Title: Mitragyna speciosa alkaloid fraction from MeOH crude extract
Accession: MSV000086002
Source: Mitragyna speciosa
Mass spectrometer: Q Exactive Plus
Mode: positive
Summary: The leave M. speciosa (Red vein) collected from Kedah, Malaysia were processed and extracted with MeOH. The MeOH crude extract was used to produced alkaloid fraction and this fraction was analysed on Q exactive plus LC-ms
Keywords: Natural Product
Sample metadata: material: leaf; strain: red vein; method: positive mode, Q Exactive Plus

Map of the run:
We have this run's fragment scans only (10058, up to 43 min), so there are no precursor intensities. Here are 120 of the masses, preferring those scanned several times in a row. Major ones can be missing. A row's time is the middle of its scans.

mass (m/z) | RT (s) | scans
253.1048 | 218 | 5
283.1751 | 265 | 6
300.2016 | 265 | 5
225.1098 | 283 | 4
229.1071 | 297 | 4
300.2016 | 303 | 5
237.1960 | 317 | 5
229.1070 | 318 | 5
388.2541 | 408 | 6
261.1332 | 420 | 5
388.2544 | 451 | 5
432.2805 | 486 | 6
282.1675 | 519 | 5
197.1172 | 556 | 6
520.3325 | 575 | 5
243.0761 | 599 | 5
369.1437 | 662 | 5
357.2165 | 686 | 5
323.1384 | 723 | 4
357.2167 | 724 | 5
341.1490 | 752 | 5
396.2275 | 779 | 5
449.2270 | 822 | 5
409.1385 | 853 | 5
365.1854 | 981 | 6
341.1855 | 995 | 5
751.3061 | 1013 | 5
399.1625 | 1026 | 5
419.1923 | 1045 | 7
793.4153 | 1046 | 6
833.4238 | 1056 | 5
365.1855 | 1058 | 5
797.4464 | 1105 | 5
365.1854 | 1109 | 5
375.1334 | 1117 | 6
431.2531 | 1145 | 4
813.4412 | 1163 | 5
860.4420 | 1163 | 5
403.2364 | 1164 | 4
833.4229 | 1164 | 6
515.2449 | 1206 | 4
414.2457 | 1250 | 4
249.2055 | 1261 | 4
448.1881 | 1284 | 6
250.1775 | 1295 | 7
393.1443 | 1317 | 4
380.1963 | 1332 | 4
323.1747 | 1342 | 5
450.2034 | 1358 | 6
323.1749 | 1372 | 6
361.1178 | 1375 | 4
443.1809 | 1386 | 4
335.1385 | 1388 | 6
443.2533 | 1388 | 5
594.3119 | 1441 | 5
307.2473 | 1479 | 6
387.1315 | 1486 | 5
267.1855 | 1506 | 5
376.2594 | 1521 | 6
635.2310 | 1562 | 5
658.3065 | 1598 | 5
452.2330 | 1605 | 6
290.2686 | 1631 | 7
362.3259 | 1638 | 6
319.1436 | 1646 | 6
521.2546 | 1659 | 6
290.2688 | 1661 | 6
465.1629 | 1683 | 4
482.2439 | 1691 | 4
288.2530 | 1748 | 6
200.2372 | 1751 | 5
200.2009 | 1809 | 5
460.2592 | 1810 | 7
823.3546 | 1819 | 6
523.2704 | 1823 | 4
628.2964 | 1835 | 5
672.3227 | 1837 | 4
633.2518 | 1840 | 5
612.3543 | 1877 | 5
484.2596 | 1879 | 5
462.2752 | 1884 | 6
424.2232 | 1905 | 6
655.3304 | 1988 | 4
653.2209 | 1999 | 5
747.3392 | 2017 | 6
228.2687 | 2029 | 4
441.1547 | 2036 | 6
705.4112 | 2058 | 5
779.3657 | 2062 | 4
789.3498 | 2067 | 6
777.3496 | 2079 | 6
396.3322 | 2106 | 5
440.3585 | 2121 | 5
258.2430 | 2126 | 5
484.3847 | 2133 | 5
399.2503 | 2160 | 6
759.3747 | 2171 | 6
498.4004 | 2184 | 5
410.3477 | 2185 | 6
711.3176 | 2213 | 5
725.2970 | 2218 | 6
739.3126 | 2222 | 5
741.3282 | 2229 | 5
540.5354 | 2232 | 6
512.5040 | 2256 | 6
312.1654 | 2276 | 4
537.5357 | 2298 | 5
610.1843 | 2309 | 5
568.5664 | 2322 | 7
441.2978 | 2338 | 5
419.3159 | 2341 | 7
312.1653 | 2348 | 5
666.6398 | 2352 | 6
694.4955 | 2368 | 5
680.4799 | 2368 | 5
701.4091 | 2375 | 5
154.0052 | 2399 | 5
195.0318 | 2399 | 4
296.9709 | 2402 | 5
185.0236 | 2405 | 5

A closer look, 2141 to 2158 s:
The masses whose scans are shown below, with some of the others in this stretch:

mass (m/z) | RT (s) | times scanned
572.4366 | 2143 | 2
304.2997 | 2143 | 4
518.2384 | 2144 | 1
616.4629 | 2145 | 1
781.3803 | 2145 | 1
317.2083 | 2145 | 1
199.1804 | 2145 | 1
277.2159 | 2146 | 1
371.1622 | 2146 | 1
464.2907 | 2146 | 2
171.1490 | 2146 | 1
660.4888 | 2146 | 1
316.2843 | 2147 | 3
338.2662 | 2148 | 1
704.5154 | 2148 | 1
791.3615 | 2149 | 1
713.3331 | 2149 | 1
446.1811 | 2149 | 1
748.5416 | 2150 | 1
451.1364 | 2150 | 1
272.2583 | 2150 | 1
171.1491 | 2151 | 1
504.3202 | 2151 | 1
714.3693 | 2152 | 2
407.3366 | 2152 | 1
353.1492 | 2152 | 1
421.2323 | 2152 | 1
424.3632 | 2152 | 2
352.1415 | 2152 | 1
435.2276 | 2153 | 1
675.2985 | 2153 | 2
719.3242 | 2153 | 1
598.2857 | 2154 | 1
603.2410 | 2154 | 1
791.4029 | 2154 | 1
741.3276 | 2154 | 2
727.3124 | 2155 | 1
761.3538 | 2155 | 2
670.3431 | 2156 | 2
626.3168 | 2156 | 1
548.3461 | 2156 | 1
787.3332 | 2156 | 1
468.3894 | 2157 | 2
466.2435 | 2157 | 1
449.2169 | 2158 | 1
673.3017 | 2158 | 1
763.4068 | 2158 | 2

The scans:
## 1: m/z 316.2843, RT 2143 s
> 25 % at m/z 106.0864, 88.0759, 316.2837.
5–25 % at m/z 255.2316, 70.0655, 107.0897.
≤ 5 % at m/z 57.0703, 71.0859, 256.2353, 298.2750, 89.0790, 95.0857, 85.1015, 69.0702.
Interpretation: [M+H]+ of C18H37NO3; probably N,N-bis(2-hydroxyethyl)tetradecanamide, CCCCCCCCCCCCCC(=O)N(CCO)CCO or a near isomer. (p = 0.73).
Peak formulas, by exact mass:
m/z 316.2837 C18H38NO3+ (precursor)
m/z 255.2316 C16H31O2+ loss of C2H7NO
m/z 106.0864 C4H12NO2+
m/z 88.0759 C4H10NO+
m/z 70.0655 C4H8N+

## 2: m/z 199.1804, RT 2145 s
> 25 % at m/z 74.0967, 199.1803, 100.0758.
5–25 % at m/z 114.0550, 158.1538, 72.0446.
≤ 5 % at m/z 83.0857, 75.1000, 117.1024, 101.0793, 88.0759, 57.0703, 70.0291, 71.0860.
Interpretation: Ion C11H23N2O+, likely [M+H]+ of C11H22N2O; structure open. (p = 0.93).
Structure candidates for C11H22N2O [M+H]+, most likely first:
3-cyclohexyl-1,1-diethylurea, CCN(CC)C(=O)NC1CCCCC1 (0.20)
not listed (0.80)
Peak formulas, by exact mass:
m/z 199.1803 C11H23N2O+ (precursor)
m/z 158.1538 C9H20NO+ loss of C2H3N
m/z 100.0758 C5H10NO+ loss of C6H13N
m/z 83.0857 C6H11+
m/z 74.0967 C4H12N+
m/z 72.0446 C3H6NO+

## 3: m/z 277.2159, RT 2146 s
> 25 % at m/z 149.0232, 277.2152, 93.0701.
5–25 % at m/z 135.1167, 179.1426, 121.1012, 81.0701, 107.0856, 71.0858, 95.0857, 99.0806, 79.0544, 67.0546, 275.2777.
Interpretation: Ion formula C18H29O2+; adduct and structure open. (p = 0.99).
Peak formulas, by exact mass:
m/z 277.2152 C18H29O2+ (precursor)
m/z 179.1426 C12H19O+ loss of C6H10O
m/z 135.1167 C10H15+
m/z 121.1012 C9H13+
m/z 107.0856 C8H11+
m/z 99.0806 C6H11O+
m/z 95.0857 C7H11+
m/z 93.0701 C7H9+
m/z 81.0701 C6H9+
m/z 79.0544 C6H7+
m/z 71.0858 C5H11+
m/z 67.0546 C5H7+

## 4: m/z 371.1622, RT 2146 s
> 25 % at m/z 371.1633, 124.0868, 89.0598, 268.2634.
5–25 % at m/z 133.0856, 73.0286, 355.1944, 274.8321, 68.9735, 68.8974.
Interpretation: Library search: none. No formula scored well. Low-mass fragments fit 124.0868 C6H10N3+, 89.0598 C4H9O2+, 73.0286 C3H5O2+.

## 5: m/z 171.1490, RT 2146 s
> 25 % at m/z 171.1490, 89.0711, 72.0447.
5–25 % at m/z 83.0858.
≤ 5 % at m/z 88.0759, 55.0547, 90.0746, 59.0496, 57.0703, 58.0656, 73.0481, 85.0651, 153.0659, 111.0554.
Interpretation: Ion C9H19N2O+, likely [M+H]+ of C9H18N2O; structure open. (p = 0.89).
Structure candidates for C9H18N2O [M+H]+, most likely first:
3-Cyclohexyl-1,1-dimethylurea, CN(C)C(=O)NC1CCCCC1 (0.14)
not listed (0.86)
Peak formulas, by exact mass:
m/z 171.1490 C9H19N2O+ (precursor)
m/z 89.0711 C3H9N2O+ loss of C6H10
m/z 88.0759 C4H10NO+ loss of C5H9N
m/z 83.0858 C6H11+ loss of C3H8N2O
m/z 72.0447 C3H6NO+ loss of C6H13N
m/z 55.0547 C4H7+

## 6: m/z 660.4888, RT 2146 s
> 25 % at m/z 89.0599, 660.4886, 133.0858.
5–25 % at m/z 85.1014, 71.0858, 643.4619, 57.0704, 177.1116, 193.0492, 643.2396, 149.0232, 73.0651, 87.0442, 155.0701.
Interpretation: Tentatively CCCCCCCCCCOCCOCCOCCOCCOCCOCCOCCOCCOCCOCCOCCO or a related isomer (C32H66O12, [M+NH4]+). (p = 0.58).
Peak formulas, by exact mass:
m/z 660.4886 C32H70NO12+ (precursor)
m/z 643.4619 C32H67O12+ loss of NH3
m/z 193.0492 C10H9O4+
m/z 177.1116 C8H17O4+
m/z 155.0701 C8H11O3+
m/z 149.0232 C8H5O3+
m/z 133.0858 C6H13O3+
m/z 89.0599 C4H9O2+
m/z 87.0442 C4H7O2+
m/z 85.1014 C6H13+
m/z 73.0651 C4H9O+
m/z 71.0858 C5H11+
m/z 57.0704 C4H9+

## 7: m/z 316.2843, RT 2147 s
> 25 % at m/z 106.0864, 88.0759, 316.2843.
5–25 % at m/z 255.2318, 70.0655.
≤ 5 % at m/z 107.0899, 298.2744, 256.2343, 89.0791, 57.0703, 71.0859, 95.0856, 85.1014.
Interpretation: [M+H]+ of C18H37NO3; probably N,N-bis(2-hydroxyethyl)tetradecanamide, CCCCCCCCCCCCCC(=O)N(CCO)CCO or a near isomer. (p = 0.73). Class: Fatty Acyls.
Peak formulas, by exact mass:
m/z 316.2843 C18H38NO3+ (precursor)
m/z 255.2318 C16H31O2+ loss of C2H7NO
m/z 106.0864 C4H12NO2+
m/z 88.0759 C4H10NO+
m/z 70.0655 C4H8N+

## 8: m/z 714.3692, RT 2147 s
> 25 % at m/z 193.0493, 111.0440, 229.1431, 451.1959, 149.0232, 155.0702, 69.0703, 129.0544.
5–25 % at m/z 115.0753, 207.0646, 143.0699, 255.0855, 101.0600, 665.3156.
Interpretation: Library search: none. Tentative formulas, best first: C35H56NO14+ 0.35. Low-mass fragments fit 101.0600 C5H9O2+, 69.0703 C5H9+.

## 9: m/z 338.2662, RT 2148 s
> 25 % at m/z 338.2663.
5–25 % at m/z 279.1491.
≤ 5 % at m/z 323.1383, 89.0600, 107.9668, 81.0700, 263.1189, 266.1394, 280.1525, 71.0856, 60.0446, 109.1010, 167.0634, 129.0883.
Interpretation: Comes out with scan 1, and together they fit one molecule, C18H37NO3, as [M+H]+ there and [M+Na]+ here. The ion is then C18H37NNaO3+.

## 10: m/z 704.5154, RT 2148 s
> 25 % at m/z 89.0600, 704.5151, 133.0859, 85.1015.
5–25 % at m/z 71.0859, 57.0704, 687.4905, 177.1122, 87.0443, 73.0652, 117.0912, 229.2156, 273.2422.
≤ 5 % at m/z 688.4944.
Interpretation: Tentatively CCCCCCCCCCOCCOCCOCCOCCOCCOCCOCCOCCOCCOCCOCCOCCO or a related isomer (C34H70O13, [M+NH4]+). (p = 0.51).
Peak formulas, by exact mass:
m/z 704.5151 C34H74NO13+ (precursor)
m/z 687.4905 C34H71O13+ loss of NH3
m/z 273.2422 C16H33O3+
m/z 229.2156 C14H29O2+
m/z 177.1122 C8H17O4+
m/z 133.0859 C6H13O3+
m/z 117.0912 C6H13O2+
m/z 89.0600 C4H9O2+
m/z 87.0443 C4H7O2+
m/z 85.1015 C6H13+
m/z 73.0652 C4H9O+
m/z 71.0859 C5H11+
m/z 57.0704 C4H9+

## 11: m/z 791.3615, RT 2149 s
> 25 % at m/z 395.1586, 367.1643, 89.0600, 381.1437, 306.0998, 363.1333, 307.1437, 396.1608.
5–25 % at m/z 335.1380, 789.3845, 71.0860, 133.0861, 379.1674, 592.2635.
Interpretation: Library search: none. No formula scored well. Low-mass fragments fit 89.0600 C4H9O2+, 71.0860 C5H11+.

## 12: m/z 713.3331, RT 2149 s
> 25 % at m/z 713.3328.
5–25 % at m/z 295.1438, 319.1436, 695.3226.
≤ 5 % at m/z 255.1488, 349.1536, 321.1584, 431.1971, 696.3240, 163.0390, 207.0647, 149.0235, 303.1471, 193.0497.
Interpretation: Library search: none. Tentative formulas, best first: C43H45N4O6+ 0.20. Precursor loses H2O to 695.3226.

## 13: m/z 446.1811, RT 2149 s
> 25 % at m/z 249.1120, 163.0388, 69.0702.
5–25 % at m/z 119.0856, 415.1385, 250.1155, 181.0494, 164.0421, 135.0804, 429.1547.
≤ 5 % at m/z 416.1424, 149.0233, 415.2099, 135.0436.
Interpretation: Ion C23H28NO8+, likely [M+NH4]+ of C23H24O8; structure open. (p = 0.98).
Structure candidates for C23H24O8 [M+NH4]+, most likely first:
COC(=O)c1ccc(C(=O)OCC(C)(C)COC(=O)c2ccc(C(=O)OC)cc2)cc1 (in silico) (0.22)
not listed (0.78)
Peak formulas, by exact mass:
m/z 429.1547 C23H25O8+ loss of NH3
m/z 415.1385 C22H23O8+ loss of CH5N
m/z 249.1120 C14H17O4+
m/z 181.0494 C9H9O4+
m/z 163.0388 C9H7O3+
m/z 149.0233 C8H5O3+
m/z 135.0804 C9H11O+
m/z 119.0856 C9H11+
m/z 69.0702 C5H9+

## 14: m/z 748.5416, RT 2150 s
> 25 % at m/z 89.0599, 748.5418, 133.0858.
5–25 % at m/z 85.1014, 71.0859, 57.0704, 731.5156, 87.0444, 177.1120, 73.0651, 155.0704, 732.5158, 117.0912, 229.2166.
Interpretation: Tentatively CCCCCCCCCCOCCOCCOCCOCCOCCOCCOCCOCCOCCOCCOCCOCCOCCO or a related isomer (C36H74O14, [M+NH4]+). (p = 0.58).
Peak formulas, by exact mass:
m/z 748.5418 C36H78NO14+ (precursor)
m/z 731.5156 C36H75O14+ loss of NH3
m/z 229.2166 C14H29O2+
m/z 177.1120 C8H17O4+
m/z 155.0704 C8H11O3+
m/z 133.0858 C6H13O3+
m/z 117.0912 C6H13O2+
m/z 89.0599 C4H9O2+
m/z 87.0444 C4H7O2+
m/z 85.1014 C6H13+
m/z 73.0651 C4H9O+
m/z 71.0859 C5H11+
m/z 57.0704 C4H9+

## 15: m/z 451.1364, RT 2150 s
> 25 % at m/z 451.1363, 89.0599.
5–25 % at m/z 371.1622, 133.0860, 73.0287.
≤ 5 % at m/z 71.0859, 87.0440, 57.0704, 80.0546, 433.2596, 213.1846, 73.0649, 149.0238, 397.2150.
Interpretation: Comes out with scan 13, and the two masses fit one molecule, C23H24O8, as [M+NH4]+ there and [M+Na]+ here. That would make the ion C23H24NaO8+.
Peak formulas, by exact mass:
m/z 451.1363 C23H24NaO8+ (precursor)
m/z 149.0238 C8H5O3+
m/z 133.0860 C6H13O3+
m/z 89.0599 C4H9O2+
m/z 87.0440 C4H7O2+
m/z 73.0649 C4H9O+
m/z 73.0287 C3H5O2+
m/z 71.0859 C5H11+
m/z 57.0704 C4H9+

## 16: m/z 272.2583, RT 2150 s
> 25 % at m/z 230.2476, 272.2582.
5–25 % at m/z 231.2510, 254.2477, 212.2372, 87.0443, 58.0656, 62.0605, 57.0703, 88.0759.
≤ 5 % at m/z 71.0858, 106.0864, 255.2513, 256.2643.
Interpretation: Tentatively N-dodecyl-N-(2-hydroxyethyl)acetamide, CCCCCCCCCCCCN(CCO)C(C)=O or a related isomer (C16H33NO2, [M+H]+). (p = 0.68).
Peak formulas, by exact mass:
m/z 272.2582 C16H34NO2+ (precursor)
m/z 254.2477 C16H32NO+ loss of H2O
m/z 230.2476 C14H32NO+ loss of C2H2O
m/z 212.2372 C14H30N+ loss of C2H4O2
m/z 106.0864 C4H12NO2+
m/z 88.0759 C4H10NO+
m/z 87.0443 C4H7O2+
m/z 71.0858 C5H11+
m/z 62.0605 C2H8NO+
m/z 58.0656 C3H8N+
m/z 57.0703 C4H9+

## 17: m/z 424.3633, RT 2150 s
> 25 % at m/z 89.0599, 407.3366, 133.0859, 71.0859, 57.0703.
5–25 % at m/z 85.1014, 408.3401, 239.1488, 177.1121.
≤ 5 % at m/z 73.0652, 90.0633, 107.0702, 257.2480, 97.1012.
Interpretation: [M+NH4]+ of C22H46O6; probably Laureth-5, CCCCCCCCCCCCOCCOCCOCCOCCOCCO or a near isomer. (p = 0.85).
Structure candidates for C22H46O6 [M+NH4]+, most likely first:
Laureth-5, CCCCCCCCCCCCOCCOCCOCCOCCOCCO (0.37)
not listed (0.63)
Peak formulas, by exact mass:
m/z 407.3366 C22H47O6+ loss of NH3
m/z 239.1488 C10H23O6+
m/z 85.1014 C6H13+
m/z 73.0652 C4H9O+
m/z 71.0859 C5H11+
m/z 57.0703 C4H9+

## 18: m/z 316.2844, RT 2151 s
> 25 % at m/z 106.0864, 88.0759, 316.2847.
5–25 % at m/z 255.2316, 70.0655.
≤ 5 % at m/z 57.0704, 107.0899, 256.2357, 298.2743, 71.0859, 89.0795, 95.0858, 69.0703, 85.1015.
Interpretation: [M+H]+ of C18H37NO3; probably N,N-bis(2-hydroxyethyl)tetradecanamide, CCCCCCCCCCCCCC(=O)N(CCO)CCO or a near isomer. (p = 0.73).
Peak formulas, by exact mass:
m/z 316.2847 C18H38NO3+ (precursor)
m/z 255.2316 C16H31O2+ loss of C2H7NO
m/z 106.0864 C4H12NO2+
m/z 88.0759 C4H10NO+
m/z 70.0655 C4H8N+

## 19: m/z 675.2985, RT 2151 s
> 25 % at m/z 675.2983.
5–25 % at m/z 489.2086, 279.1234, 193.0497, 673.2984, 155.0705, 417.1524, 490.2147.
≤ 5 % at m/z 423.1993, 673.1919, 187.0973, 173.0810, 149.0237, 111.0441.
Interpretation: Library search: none. Tentative formulas, best first: C30H47N2O15+ 0.08. Low-mass fragments fit 155.0705 C8H11O3+.

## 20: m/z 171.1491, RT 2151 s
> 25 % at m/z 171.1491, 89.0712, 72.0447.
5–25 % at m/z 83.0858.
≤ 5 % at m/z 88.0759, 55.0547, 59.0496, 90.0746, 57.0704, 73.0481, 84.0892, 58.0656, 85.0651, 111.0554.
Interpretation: Ion C9H19N2O+, likely [M+H]+ of C9H18N2O; structure open. (p = 0.89).
Structure candidates for C9H18N2O [M+H]+, most likely first:
3-Cyclohexyl-1,1-dimethylurea, CN(C)C(=O)NC1CCCCC1 (0.14)
not listed (0.86)
Peak formulas, by exact mass:
m/z 171.1491 C9H19N2O+ (precursor)
m/z 89.0712 C3H9N2O+ loss of C6H10
m/z 88.0759 C4H10NO+ loss of C5H9N
m/z 83.0858 C6H11+ loss of C3H8N2O
m/z 72.0447 C3H6NO+ loss of C6H13N
m/z 55.0547 C4H7+

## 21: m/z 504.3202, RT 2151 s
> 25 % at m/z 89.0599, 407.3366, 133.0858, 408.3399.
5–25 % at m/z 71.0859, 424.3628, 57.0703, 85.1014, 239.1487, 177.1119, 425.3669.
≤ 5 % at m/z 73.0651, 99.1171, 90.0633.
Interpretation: [M+NH4]+ of C22H46O9S; probably C12-alkyl-5-ethoxy-sulfate, CCCCCCCCCCCCOCCOCCOCCOCCOCCOS(=O)(=O)O or a near isomer. (p = 0.72).
Peak formulas, by exact mass:
m/z 407.3366 C22H47O6+ loss of H3NO3S
m/z 239.1487 C10H23O6+
m/z 177.1119 C8H17O4+
m/z 133.0858 C6H13O3+
m/z 99.1171 C7H15+
m/z 89.0599 C4H9O2+
m/z 85.1014 C6H13+
m/z 73.0651 C4H9O+
m/z 71.0859 C5H11+
m/z 57.0703 C4H9+

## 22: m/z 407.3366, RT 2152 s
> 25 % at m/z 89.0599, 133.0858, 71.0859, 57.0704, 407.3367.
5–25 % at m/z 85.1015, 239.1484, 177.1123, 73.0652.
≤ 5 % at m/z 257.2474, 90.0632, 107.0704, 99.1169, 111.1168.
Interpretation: Comes out with scan 17, and together they fit one molecule, C22H46O6, as [M+NH4]+ there and [M+H]+ here. That would make the ion C22H47O6+.
Peak formulas, by exact mass:
m/z 407.3367 C22H47O6+ (precursor)
m/z 257.2474 C16H33O2+
m/z 239.1484 C10H23O6+
m/z 85.1015 C6H13+
m/z 73.0652 C4H9O+
m/z 71.0859 C5H11+
m/z 57.0704 C4H9+

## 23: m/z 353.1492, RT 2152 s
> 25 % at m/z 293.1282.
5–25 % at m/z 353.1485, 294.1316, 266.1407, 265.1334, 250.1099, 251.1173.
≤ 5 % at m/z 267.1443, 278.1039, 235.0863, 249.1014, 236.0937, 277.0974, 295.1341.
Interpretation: Tentative composition C20H21N2O4+. (p = 0.76).
Peak formulas, by exact mass:
m/z 353.1485 C20H21N2O4+ (precursor)
m/z 293.1282 C18H17N2O2+ loss of C2H4O2
m/z 266.1407 C17H18N2O+•
m/z 265.1334 C17H17N2O+ loss of C3H4O3
m/z 251.1173 C16H15N2O+

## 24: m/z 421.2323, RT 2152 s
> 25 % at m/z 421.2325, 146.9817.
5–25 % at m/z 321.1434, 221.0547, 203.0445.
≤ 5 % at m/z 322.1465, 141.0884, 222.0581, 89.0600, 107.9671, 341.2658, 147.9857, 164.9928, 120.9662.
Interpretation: Ion C18H39NaO7P+, likely [M+Na]+ of C18H39O7P; structure open. (p = 1.00). Class: Organic phosphoric acids and derivatives.
Structure candidates for C18H39O7P [M+Na]+, most likely first:
Tri(butoxyethyl)phosphate, CCCCOCCOP(=O)(OCCOCCCC)OCCOCCCC (0.17)
not listed (0.83)
Peak formulas, by exact mass:
m/z 421.2325 C18H39NaO7P+ (precursor)
m/z 321.1434 C12H27NaO6P+
m/z 221.0547 C6H15NaO5P+
m/z 203.0445 C6H13NaO4P+
m/z 146.9817 C2H5NaO4P+
m/z 141.0884 C6H14NaO2+

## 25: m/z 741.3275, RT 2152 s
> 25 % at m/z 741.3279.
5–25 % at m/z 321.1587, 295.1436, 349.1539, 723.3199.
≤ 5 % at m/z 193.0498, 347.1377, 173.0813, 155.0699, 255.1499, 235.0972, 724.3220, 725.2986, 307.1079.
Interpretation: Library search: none. No formula scored well. Precursor loses H2O to 723.3199.

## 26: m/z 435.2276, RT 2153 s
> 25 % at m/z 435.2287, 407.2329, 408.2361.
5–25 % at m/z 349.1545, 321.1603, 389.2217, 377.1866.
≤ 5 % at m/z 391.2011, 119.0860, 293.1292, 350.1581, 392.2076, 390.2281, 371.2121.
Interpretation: Tentative composition C26H31N2O4+. (p = 0.54).
Peak formulas, by exact mass:
m/z 435.2287 C26H31N2O4+ (precursor)
m/z 407.2329 C25H31N2O3+ loss of CO
m/z 391.2011 C24H27N2O3+ loss of C2H4O
m/z 389.2217 C25H29N2O2+ loss of CH2O2
m/z 377.1866 C23H25N2O3+ loss of C3H6O
m/z 349.1545 C21H21N2O3+ loss of C5H10O
m/z 321.1603 C20H21N2O2+

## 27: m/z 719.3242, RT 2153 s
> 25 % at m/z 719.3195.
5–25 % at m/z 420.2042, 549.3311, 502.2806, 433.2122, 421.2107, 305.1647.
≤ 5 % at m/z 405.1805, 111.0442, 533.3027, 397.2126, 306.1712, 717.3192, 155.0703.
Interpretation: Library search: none. No formula scored well.

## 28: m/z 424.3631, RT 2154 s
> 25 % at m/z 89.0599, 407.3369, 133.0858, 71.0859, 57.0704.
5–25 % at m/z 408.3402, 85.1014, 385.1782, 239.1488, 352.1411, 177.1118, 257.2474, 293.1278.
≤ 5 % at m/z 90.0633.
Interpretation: [M+NH4]+ of C22H46O6; probably Laureth-5, CCCCCCCCCCCCOCCOCCOCCOCCOCCO or a near isomer. (p = 0.84).
Structure candidates for C22H46O6 [M+NH4]+, most likely first:
Laureth-5, CCCCCCCCCCCCOCCOCCOCCOCCOCCO (0.36)
not listed (0.64)
Peak formulas, by exact mass:
m/z 407.3369 C22H47O6+ loss of NH3
m/z 239.1488 C10H23O6+
m/z 85.1014 C6H13+
m/z 71.0859 C5H11+
m/z 57.0704 C4H9+

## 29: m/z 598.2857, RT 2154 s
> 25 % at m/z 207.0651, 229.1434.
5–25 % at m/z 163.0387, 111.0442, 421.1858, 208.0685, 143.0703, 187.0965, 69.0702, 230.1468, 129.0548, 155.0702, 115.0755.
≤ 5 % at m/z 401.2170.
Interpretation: Tentative composition C29H44NO12+. (p = 0.54).
Peak formulas, by exact mass:
m/z 421.1858 C22H29O8+
m/z 401.2170 C20H33O8+
m/z 229.1434 C12H21O4+
m/z 207.0651 C11H11O4+
m/z 187.0965 C9H15O4+
m/z 163.0387 C9H7O3+
m/z 155.0702 C8H11O3+
m/z 143.0703 C7H11O3+
m/z 129.0548 C6H9O3+
m/z 115.0755 C6H11O2+
m/z 111.0442 C6H7O2+
m/z 69.0702 C5H9+

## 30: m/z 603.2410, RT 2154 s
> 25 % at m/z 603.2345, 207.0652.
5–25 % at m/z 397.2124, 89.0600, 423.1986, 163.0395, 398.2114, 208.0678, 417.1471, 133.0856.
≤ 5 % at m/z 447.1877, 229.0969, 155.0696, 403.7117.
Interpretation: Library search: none. Tentative formulas, best first: C26H39N2O14+ 0.08. Low-mass fragments fit 89.0600 C4H9O2+.

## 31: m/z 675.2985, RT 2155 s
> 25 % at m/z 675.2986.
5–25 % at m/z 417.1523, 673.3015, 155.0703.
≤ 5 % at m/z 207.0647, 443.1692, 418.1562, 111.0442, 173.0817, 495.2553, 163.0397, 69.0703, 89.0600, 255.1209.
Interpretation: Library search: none. No formula scored well. Low-mass fragments fit 89.0600 C4H9O2+, 69.0703 C5H9+.

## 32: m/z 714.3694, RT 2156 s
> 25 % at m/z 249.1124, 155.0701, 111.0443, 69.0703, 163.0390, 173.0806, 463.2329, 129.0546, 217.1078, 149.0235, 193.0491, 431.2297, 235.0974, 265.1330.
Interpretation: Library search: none. No formula scored well. Low-mass fragments fit 111.0443 C6H7O2+, 69.0703 C5H9+.

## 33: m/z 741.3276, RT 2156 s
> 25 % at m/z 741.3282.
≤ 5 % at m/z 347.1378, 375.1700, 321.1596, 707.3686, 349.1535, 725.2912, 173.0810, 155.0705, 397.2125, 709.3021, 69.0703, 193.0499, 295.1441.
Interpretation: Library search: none. No formula scored well. Precursor loses CH4O to 709.3021. Low-mass fragments fit 155.0705 C8H11O3+, 69.0703 C5H9+.

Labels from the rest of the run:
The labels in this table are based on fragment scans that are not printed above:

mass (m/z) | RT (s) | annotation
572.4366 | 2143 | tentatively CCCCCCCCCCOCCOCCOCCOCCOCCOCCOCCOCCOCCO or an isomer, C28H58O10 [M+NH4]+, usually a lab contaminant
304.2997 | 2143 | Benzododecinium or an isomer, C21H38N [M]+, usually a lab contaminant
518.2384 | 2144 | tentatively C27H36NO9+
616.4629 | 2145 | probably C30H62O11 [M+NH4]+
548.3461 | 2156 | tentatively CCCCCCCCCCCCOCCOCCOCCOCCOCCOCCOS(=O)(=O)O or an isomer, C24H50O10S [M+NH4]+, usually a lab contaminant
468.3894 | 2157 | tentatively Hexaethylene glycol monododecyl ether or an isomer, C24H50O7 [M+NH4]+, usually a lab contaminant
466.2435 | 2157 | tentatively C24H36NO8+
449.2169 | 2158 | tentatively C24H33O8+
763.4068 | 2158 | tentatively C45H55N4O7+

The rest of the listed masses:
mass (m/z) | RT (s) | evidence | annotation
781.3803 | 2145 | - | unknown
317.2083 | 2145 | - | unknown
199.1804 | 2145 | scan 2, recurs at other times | probably C11H22N2O [M+H]+ (perhaps background, or a peak's tail)
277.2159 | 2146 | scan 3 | C18H29O2+
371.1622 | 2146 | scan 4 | unknown
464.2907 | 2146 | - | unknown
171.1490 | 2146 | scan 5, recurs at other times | probably C9H18N2O [M+H]+ (perhaps background, or a peak's tail)
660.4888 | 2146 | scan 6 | tentatively CCCCCCCCCCOCCOCCOCCOCCOCCOCCOCCOCCOCCOCCOCCO or an isomer, C32H66O12 [M+NH4]+, usually a lab contaminant
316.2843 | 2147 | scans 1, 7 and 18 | likely N,N-bis(2-hydroxyethyl)tetradecanamide or an isomer, C18H37NO3 [M+H]+, usually a lab contaminant
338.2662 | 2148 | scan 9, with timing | probably [M+Na]+ of the molecule that gives 316.2843 (likely N,N-bis(2-hydroxyethyl)tetradecanamide or an isomer), usually a lab contaminant
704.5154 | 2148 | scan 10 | tentatively CCCCCCCCCCOCCOCCOCCOCCOCCOCCOCCOCCOCCOCCOCCOCCO or an isomer, C34H70O13 [M+NH4]+, usually a lab contaminant
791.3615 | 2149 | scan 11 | unknown
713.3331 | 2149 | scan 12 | unknown
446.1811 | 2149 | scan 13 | probably C23H24O8 [M+NH4]+
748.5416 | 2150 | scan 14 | tentatively CCCCCCCCCCOCCOCCOCCOCCOCCOCCOCCOCCOCCOCCOCCOCCOCCO or an isomer, C36H74O14 [M+NH4]+, usually a lab contaminant
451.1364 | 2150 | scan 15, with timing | probably [M+Na]+ of the molecule that gives 446.1811 (C23H24O8)
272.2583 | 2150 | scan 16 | tentatively N-dodecyl-N-(2-hydroxyethyl)acetamide or an isomer, C16H33NO2 [M+H]+, usually a lab contaminant
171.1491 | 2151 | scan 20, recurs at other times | probably C9H18N2O [M+H]+ (perhaps background, or a peak's tail)
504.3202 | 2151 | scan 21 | likely C12-alkyl-5-ethoxy-sulfate or an isomer, C22H46O9S [M+NH4]+, usually a lab contaminant
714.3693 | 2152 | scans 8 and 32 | unknown
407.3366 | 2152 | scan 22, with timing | probably [M+H]+ of the molecule that gives 424.3632 (likely Laureth-5 or an isomer), usually a lab contaminant
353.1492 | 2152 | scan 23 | tentatively C20H21N2O4+
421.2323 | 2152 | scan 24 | probably C18H39O7P [M+Na]+
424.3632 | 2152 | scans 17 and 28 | likely Laureth-5 or an isomer, C22H46O6 [M+NH4]+, usually a lab contaminant
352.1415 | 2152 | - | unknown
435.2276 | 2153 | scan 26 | tentatively C26H31N2O4+
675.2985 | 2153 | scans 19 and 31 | unknown
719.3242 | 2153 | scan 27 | unknown
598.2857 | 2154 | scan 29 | tentatively C29H44NO12+
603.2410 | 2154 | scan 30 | unknown
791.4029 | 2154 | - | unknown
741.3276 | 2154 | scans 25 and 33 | unknown
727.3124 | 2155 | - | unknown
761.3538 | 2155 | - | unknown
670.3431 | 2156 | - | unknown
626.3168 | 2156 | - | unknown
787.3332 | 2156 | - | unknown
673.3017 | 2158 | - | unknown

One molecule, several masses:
- At 2147 s, 2 masses probably come from one molecule, likely N,N-bis(2-hydroxyethyl)tetradecanamide or an isomer (C18H37NO3), usually a lab contaminant: 316.2843 [M+H]+ and 338.2662 [M+Na]+.
- At 2149 s, 2 masses probably come from one molecule, C23H24O8: 446.1811 [M+NH4]+ and 451.1364 [M+Na]+.
- At 2152 s, 2 masses probably come from one molecule, likely Laureth-5 or an isomer (C22H46O6), usually a lab contaminant: 424.3632 [M+NH4]+ and 407.3366 [M+H]+.